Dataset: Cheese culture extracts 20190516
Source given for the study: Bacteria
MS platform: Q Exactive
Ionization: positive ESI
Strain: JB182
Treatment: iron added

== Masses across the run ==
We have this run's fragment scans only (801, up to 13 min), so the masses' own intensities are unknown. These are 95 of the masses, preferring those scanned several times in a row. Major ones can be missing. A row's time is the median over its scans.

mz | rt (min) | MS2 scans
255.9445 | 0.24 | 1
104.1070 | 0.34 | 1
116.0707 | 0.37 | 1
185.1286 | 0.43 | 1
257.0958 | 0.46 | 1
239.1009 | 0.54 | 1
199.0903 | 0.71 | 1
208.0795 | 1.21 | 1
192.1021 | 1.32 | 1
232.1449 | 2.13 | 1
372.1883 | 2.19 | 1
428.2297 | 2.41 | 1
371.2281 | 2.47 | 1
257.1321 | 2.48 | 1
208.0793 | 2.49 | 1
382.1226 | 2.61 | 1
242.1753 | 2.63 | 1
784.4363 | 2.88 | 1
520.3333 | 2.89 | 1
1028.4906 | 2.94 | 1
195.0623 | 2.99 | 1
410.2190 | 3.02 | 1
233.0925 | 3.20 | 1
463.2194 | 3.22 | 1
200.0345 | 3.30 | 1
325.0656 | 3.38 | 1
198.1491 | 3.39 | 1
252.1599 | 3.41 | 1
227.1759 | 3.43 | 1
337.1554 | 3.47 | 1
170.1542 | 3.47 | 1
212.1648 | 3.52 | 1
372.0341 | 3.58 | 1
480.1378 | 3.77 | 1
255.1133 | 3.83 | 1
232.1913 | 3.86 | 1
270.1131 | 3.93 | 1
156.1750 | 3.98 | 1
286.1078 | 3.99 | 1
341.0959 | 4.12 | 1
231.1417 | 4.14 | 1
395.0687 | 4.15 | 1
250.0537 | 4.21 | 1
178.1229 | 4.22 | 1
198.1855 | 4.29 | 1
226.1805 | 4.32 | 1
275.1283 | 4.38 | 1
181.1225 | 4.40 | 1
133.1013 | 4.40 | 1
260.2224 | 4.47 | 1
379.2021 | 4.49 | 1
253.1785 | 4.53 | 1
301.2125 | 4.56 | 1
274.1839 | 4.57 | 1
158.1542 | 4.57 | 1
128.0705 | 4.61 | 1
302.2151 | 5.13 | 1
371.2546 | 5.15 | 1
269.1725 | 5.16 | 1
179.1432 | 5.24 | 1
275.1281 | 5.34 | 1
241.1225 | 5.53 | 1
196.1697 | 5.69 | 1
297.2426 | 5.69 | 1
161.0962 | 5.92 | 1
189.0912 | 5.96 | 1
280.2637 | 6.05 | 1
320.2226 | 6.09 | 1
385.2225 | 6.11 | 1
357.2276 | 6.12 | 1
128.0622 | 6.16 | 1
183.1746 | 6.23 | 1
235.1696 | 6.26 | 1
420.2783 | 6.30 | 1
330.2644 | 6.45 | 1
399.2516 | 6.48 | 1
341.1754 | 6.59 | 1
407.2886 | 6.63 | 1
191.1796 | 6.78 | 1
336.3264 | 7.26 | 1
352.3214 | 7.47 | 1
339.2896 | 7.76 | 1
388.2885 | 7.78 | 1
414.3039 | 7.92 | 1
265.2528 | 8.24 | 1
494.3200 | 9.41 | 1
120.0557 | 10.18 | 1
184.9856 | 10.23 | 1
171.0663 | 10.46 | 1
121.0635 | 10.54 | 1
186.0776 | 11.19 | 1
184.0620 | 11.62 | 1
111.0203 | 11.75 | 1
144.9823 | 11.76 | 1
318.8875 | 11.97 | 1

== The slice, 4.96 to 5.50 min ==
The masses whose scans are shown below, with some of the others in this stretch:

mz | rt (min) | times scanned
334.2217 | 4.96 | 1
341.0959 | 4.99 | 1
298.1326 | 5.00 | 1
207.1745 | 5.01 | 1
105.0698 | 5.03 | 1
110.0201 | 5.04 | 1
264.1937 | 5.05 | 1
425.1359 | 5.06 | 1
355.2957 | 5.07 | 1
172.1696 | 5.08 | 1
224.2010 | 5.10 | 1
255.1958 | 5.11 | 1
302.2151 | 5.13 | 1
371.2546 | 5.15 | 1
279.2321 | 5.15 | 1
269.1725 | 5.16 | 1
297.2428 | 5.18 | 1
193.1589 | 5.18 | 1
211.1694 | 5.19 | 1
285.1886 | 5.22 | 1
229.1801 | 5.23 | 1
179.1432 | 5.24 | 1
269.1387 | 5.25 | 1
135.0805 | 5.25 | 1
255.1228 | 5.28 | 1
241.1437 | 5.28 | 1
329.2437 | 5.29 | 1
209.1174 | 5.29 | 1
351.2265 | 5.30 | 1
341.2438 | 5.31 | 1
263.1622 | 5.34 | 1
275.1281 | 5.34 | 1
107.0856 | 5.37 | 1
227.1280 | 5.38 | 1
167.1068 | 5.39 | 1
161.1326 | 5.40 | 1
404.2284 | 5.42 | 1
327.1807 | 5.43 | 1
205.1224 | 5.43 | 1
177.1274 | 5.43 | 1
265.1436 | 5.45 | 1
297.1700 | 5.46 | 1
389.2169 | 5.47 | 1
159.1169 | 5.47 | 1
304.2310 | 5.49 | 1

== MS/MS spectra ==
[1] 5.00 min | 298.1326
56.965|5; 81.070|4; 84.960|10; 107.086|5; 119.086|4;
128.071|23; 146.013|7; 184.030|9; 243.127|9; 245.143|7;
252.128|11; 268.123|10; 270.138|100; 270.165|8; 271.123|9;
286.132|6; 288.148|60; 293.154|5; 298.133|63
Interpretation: Reads as metal adduct ion.

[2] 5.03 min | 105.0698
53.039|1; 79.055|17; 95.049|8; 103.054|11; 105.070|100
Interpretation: The ion is C8H9+.

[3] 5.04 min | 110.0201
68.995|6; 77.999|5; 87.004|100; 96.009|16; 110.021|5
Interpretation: Reads as inorganic or metal-containing ion.

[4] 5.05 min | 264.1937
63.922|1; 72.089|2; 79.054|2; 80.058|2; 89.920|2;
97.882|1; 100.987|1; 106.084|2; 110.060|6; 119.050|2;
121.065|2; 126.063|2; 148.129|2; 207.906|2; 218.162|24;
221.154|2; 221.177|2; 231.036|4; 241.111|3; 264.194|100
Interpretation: No formula scored well. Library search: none.

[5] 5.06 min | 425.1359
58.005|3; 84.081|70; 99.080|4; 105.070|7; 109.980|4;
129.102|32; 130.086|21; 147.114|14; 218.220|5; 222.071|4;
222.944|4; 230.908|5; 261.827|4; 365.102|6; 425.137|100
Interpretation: By mass alone: 147.114 C6H15N2O2+, 130.086 C6H12NO2+, 129.102 C6H13N2O+, 105.070 C8H9+, 99.080 C6H11O+, 84.081 C5H10N+. Possible markers: 84.081 (lysine or pipecolate immonium). No formula scored well. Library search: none.

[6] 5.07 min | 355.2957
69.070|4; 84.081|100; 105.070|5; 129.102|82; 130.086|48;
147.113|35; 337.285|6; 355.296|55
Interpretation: A weak lead: FA 14:1 amide of lysine, C20H38N2O3, [M+H]+.
Assigned peaks: m/z 69.070 C5H9+ | m/z 84.081 C5H10N+ | m/z 105.070 C8H9+ | m/z 129.102 C6H13N2O+ | m/z 130.086 C6H12NO2+ | m/z 147.113 C6H15N2O2+ | m/z 337.285 C20H37N2O2+ (H2O lost) | m/z 355.296 precursor

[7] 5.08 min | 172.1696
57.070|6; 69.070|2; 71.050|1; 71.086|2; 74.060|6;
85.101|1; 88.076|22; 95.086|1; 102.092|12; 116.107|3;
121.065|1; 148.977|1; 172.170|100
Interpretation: Tentatively Decanamide, CCCCCCCCCC(N)=O or a related isomer (C10H21NO, [M+H]+). Likely class: Fatty Acyls.
Assigned peaks: m/z 57.070 C4H9+ | m/z 69.070 C5H9+ | m/z 71.050 C4H7O+ | m/z 71.086 C5H11+ | m/z 74.060 C3H8NO+ (C7H14 lost) | m/z 85.101 C6H13+ (C4H9NO lost) | m/z 88.076 C4H10NO+ (C6H12 lost) | m/z 95.086 C7H11+ | m/z 102.092 C5H12NO+ (C5H10 lost) | m/z 116.107 C6H14NO+ (C4H8 lost) | m/z 172.170 precursor
Candidates for C10H21NO [M+H]+, with the chance of each: Decanamide, CCCCCCCCCC(N)=O, p=0.43 | something else, p=0.57

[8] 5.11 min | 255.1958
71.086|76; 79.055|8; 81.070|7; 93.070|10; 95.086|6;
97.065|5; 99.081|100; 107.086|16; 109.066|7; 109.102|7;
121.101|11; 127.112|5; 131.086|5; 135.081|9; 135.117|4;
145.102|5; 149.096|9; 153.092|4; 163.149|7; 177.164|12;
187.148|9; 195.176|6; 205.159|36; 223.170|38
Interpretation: A weak lead: FA 14:2;O methyl ester, C15H26O3, [M+H]+.
Assigned peaks: m/z 71.086 C5H11+ | m/z 79.055 C6H7+ | m/z 81.070 C6H9+ | m/z 93.070 C7H9+ | m/z 95.086 C7H11+ | m/z 97.065 C6H9O+ | m/z 99.081 C6H11O+ | m/z 107.086 C8H11+ | m/z 109.066 C7H9O+ | m/z 109.102 C8H13+ | m/z 121.101 C9H13+ | m/z 127.112 C8H15O+ | m/z 131.086 C10H11+ | m/z 135.081 C9H11O+ | m/z 135.117 C10H15+ | m/z 153.092 C9H13O2+ | m/z 163.149 C12H19+ (C3H8O3 lost) | m/z 177.164 C13H21+ (C2H6O3 lost) | m/z 187.148 C14H19+ | m/z 195.176 C13H23O+ (C2H4O2 lost) | m/z 205.159 C14H21O+ | m/z 223.170 C14H23O2+ (CH4O lost)

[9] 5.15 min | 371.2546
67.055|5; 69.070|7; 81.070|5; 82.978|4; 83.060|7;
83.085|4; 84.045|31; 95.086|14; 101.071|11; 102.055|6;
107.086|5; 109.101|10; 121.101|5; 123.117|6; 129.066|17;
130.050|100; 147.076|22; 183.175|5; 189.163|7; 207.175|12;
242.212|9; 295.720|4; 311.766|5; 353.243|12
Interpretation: Ion C19H35N2O5+, likely [M+H]+ of C19H34N2O5; structure open. Likely class: Carboxylic acids and derivatives.
Assigned peaks: m/z 67.055 C5H7+ | m/z 69.070 C5H9+ | m/z 81.070 C6H9+ | m/z 83.060 C4H7N2+ | m/z 83.085 C6H11+ | m/z 84.045 C4H6NO+ | m/z 95.086 C7H11+ | m/z 101.071 C4H9N2O+ | m/z 102.055 C4H8NO2+ | m/z 107.086 C8H11+ | m/z 109.101 C8H13+ | m/z 121.101 C9H13+ | m/z 123.117 C9H15+ | m/z 129.066 C5H9N2O2+ | m/z 130.050 C5H8NO3+ | m/z 147.076 C5H11N2O3+ | m/z 183.175 C12H23O+ | m/z 207.175 C14H23O+ | m/z 242.212 C14H28NO2+
Candidates for C19H34N2O5 [M+H]+, with the chance of each: CCCCCC(=O)CCCCCCCC(=O)NC(CCC(N)=O)C(=O)O (in silico), p=0.11 | CCCCC(=O)CCCCCCCCC(=O)NC(CCC(N)=O)C(=O)O (in silico), p=0.03 | something else, p=0.86

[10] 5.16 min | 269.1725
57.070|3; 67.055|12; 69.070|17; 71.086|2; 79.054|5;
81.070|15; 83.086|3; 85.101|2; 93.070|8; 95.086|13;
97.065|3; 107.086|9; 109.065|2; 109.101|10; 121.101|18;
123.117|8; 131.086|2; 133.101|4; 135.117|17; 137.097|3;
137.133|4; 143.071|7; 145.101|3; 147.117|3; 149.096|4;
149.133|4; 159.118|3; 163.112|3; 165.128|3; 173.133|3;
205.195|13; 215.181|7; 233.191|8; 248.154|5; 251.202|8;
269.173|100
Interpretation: By mass alone: 109.065 C7H9O+, 85.101 C6H13+, 83.086 C6H11+, 71.086 C5H11+, 69.070 C5H9+, 67.055 C5H7+, 57.070 C4H9+. No formula scored well. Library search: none.

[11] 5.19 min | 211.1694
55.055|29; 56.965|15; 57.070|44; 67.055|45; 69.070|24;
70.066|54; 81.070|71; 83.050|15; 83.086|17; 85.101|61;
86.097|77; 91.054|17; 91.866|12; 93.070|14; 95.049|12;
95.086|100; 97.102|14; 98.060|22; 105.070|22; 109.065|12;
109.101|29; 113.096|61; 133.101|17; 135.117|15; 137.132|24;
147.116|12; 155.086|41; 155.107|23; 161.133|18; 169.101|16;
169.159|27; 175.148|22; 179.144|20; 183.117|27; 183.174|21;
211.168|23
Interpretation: Mass differences fit CO to 183.174, 2 H2O to 175.148, C2H2O to 169.159, C4H8 to 155.107. By mass alone: 169.159 C11H21O+, 155.107 C9H15O2+, 137.132 C10H17+, 135.117 C10H15+, 113.096 C7H13O+, 109.101 C8H13+, 109.065 C7H9O+, 97.102 C7H13+, 95.086 C7H11+, 95.049 C6H7O+, 93.070 C7H9+, 85.101 C6H13+, 83.086 C6H11+, 83.050 C5H7O+, 81.070 C6H9+, 69.070 C5H9+, 67.055 C5H7+, 57.070 C4H9+, 55.055 C4H7+. No formula scored well. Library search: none.

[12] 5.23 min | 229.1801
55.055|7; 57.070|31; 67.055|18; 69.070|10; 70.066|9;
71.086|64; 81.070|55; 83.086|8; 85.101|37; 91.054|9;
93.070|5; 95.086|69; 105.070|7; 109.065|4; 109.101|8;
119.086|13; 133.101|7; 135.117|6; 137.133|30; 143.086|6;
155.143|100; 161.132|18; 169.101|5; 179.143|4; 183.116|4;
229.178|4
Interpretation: Likely the lipid MG 10:0 (C13H26O4, [M+H-H2O]+).
Assigned peaks: m/z 55.055 C4H7+ | m/z 57.070 C4H9+ | m/z 67.055 C5H7+ | m/z 69.070 C5H9+ | m/z 71.086 C5H11+ | m/z 81.070 C6H9+ | m/z 83.086 C6H11+ | m/z 85.101 C6H13+ | m/z 91.054 C7H7+ | m/z 93.070 C7H9+ | m/z 95.086 C7H11+ | m/z 105.070 C8H9+ | m/z 109.065 C7H9O+ | m/z 109.101 C8H13+ | m/z 119.086 C9H11+ | m/z 133.101 C10H13+ | m/z 135.117 C10H15+ | m/z 137.133 C10H17+ (C3H8O3 lost) | m/z 155.143 C10H19O+ (C3H6O2 lost) | m/z 161.132 C12H17+ | m/z 179.143 C12H19O+ | m/z 229.178 precursor

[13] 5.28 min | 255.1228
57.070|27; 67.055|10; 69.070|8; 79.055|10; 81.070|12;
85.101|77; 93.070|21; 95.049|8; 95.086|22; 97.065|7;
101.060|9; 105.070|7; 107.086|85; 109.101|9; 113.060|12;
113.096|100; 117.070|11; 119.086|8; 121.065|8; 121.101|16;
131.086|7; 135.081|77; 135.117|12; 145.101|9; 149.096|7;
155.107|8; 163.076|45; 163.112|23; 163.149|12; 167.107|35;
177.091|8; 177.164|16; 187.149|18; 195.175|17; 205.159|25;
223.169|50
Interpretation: Ion C13H19O5+, likely [M+H]+ of C13H18O5; structure open.
Assigned peaks: m/z 57.070 C4H9+ | m/z 67.055 C5H7+ | m/z 69.070 C5H9+ | m/z 79.055 C6H7+ | m/z 81.070 C6H9+ | m/z 85.101 C6H13+ | m/z 93.070 C7H9+ | m/z 95.049 C6H7O+ | m/z 95.086 C7H11+ | m/z 97.065 C6H9O+ | m/z 101.060 C5H9O2+ | m/z 105.070 C8H9+ | m/z 107.086 C8H11+ | m/z 109.101 C8H13+ | m/z 113.060 C6H9O2+ | m/z 113.096 C7H13O+ | m/z 117.070 C9H9+ | m/z 119.086 C9H11+ | m/z 121.065 C8H9O+ | m/z 121.101 C9H13+ | m/z 131.086 C10H11+ | m/z 135.081 C9H11O+ | m/z 135.117 C10H15+ | m/z 145.101 C11H13+ | m/z 149.096 C10H13O+ | m/z 155.107 C9H15O2+ | m/z 163.076 C10H11O2+ (C3H8O3 lost) | m/z 163.112 C11H15O+ (C2H4O4 lost) | m/z 167.107 C10H15O2+ (C3H4O3 lost) | m/z 177.091 C11H13O2+ (C2H6O3 lost)
Candidates for C13H18O5 [M+H]+, with the chance of each: COC(=O)C1=COC(OC(C)=O)C2C(C)CCC12, p=0.30 | COC(=O)CC1=C(C)CCC(C)(C(=O)OC)C1=O, p=0.03 | something else, p=0.67

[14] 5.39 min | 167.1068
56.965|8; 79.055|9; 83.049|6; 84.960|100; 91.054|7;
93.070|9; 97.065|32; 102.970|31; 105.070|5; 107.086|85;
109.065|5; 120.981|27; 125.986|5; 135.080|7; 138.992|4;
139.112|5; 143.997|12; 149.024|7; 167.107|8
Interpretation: Ion C10H15O2+, likely [M+H]+ of C10H14O2; structure open. Some main peaks are unassigned, so the spectrum may be mixed.

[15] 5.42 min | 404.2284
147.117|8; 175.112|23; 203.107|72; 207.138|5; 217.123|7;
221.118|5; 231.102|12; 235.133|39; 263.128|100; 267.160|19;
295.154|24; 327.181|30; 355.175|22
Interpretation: Ion C19H34NO8+, likely [M+NH4]+ of C19H30O8; structure open.
Assigned peaks: m/z 147.117 C11H15+ | m/z 175.112 C12H15O+ | m/z 203.107 C13H15O2+ | m/z 207.138 C13H19O2+ | m/z 217.123 C14H17O2+ | m/z 221.118 C13H17O3+ | m/z 267.160 C15H23O4+ | m/z 295.154 C16H23O5+ | m/z 327.181 C17H27O6+ (C2H7NO2 lost) | m/z 355.175 C18H27O7+

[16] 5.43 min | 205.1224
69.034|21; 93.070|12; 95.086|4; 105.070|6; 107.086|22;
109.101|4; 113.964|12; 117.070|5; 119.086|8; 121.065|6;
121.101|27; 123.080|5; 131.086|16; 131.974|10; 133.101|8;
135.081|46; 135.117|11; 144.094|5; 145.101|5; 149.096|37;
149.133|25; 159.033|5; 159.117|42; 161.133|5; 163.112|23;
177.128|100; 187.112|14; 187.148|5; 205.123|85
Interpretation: The ion is C13H17O2+.
Assigned peaks: m/z 69.034 C4H5O+ | m/z 93.070 C7H9+ | m/z 95.086 C7H11+ | m/z 105.070 C8H9+ | m/z 107.086 C8H11+ (C5H6O2 lost) | m/z 109.101 C8H13+ (C5H4O2 lost) | m/z 117.070 C9H9+ (C4H8O2 lost) | m/z 119.086 C9H11+ (C4H6O2 lost) | m/z 121.065 C8H9O+ (C5H8O lost) | m/z 121.101 C9H13+ (C4H4O2 lost) | m/z 123.080 C8H11O+ (C5H6O lost) | m/z 131.086 C10H11+ (C3H6O2 lost) | m/z 133.101 C10H13+ (C3H4O2 lost) | m/z 135.081 C9H11O+ (C4H6O lost) | m/z 135.117 C10H15+ (C3H2O2 lost) | m/z 145.101 C11H13+ (C2H4O2 lost) | m/z 149.096 C10H13O+ (C3H4O lost) | m/z 149.133 C11H17+ (C2O2 lost) | m/z 159.117 C12H15+ (CH2O2 lost) | m/z 161.133 C12H17+ (CO2 lost) | m/z 163.112 C11H15O+ (C2H2O lost) | m/z 177.128 C12H17O+ (CO lost) | m/z 187.112 C13H15O+ (H2O lost) | m/z 205.123 precursor

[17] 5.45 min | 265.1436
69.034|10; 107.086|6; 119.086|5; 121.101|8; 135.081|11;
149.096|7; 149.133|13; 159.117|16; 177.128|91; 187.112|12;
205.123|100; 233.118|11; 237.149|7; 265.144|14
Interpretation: The ion is C15H21O4+. Likely class: Prenol lipids.
Assigned peaks: m/z 69.034 C4H5O+ | m/z 107.086 C8H11+ | m/z 119.086 C9H11+ | m/z 121.101 C9H13+ | m/z 135.081 C9H11O+ | m/z 149.096 C10H13O+ | m/z 149.133 C11H17+ | m/z 159.117 C12H15+ | m/z 177.128 C12H17O+ (C3H4O3 lost) | m/z 187.112 C13H15O+ (C2H6O3 lost) | m/z 205.123 C13H17O2+ (C2H4O2 lost) | m/z 233.118 C14H17O3+ (CH4O lost) | m/z 237.149 C14H21O3+ (CO lost) | m/z 265.144 precursor

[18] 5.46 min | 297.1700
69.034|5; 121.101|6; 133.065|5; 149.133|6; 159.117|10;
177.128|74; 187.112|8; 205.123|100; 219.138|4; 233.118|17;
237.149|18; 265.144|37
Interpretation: Ion C16H25O5+, likely [M+H]+ of C16H24O5; structure open.
Assigned peaks: m/z 69.034 C4H5O+ | m/z 121.101 C9H13+ | m/z 133.065 C9H9O+ | m/z 149.133 C11H17+ | m/z 159.117 C12H15+ | m/z 177.128 C12H17O+ | m/z 187.112 C13H15O+ | m/z 205.123 C13H17O2+ (C3H8O3 lost) | m/z 219.138 C14H19O2+ (C2H6O3 lost) | m/z 233.118 C14H17O3+ | m/z 237.149 C14H21O3+ (C2H4O2 lost) | m/z 265.144 C15H21O4+ (CH4O lost)

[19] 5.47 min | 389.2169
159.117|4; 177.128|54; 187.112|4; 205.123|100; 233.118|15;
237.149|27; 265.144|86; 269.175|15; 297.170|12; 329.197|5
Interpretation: Ion C19H33O8+, likely [M+H]+ of C19H32O8; structure open. Likely class: Carboxylic acids and derivatives.
Assigned peaks: m/z 159.117 C12H15+ | m/z 177.128 C12H17O+ | m/z 187.112 C13H15O+ | m/z 205.123 C13H17O2+ | m/z 237.149 C14H21O3+ | m/z 269.175 C15H25O4+ | m/z 297.170 C16H25O5+ (C3H8O3 lost) | m/z 329.197 C17H29O6+ (C2H4O2 lost)

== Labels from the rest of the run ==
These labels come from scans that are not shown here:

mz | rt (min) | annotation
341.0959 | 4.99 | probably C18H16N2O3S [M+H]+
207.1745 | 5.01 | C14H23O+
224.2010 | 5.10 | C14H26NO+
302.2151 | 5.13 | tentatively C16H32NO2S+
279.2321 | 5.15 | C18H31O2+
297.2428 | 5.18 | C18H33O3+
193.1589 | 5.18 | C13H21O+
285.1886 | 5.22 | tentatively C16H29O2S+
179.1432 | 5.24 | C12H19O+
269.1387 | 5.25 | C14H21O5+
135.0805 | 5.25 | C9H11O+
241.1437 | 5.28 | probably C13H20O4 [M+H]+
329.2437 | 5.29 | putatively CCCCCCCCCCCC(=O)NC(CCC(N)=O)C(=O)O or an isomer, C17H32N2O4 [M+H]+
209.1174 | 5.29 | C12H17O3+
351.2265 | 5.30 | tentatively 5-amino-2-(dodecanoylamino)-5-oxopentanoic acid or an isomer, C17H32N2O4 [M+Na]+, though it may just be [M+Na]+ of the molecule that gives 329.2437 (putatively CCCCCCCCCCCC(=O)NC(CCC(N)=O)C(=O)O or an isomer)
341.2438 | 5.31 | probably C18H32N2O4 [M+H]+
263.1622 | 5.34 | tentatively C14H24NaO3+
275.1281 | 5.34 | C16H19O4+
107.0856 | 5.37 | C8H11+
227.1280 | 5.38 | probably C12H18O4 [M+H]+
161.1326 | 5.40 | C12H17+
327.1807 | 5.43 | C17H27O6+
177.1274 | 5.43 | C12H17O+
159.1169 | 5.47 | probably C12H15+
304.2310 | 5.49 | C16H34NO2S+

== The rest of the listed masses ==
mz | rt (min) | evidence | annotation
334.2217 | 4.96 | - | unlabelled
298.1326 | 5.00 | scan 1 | probably a metal adduct ion
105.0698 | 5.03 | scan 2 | probably C8H9+
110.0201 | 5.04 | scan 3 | probably an inorganic or metal-containing ion
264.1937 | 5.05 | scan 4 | unlabelled
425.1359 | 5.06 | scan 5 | unlabelled
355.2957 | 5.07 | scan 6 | tentatively FA 14:1 amide of lysine, C20H38N2O3 [M+H]+
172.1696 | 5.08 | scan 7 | tentatively Decanamide or an isomer, C10H21NO [M+H]+
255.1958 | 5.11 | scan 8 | tentatively FA 14:2;O methyl ester, C15H26O3 [M+H]+
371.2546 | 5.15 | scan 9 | probably C19H34N2O5 [M+H]+
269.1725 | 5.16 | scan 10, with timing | probably [M+Na]+ of the molecule that gives 229.1801 (likely MG 10:0)
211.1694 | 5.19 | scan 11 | unlabelled
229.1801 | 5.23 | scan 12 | likely MG 10:0, C13H26O4 [M+H-H2O]+
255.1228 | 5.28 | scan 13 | probably C13H18O5 [M+H]+
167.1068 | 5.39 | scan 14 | probably C10H14O2 [M+H]+ (the spectrum may be mixed)
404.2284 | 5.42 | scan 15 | probably C19H30O8 [M+NH4]+
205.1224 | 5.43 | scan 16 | C13H17O2+
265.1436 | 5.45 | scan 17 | C15H21O4+
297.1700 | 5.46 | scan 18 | probably C16H24O5 [M+H]+
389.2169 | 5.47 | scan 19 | probably C19H32O8 [M+H]+

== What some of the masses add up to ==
- At 5.23 min, 2 masses probably come from one molecule, likely MG 10:0 (C13H26O4): 229.1801 [M+H-H2O]+ and 269.1725 [M+Na]+.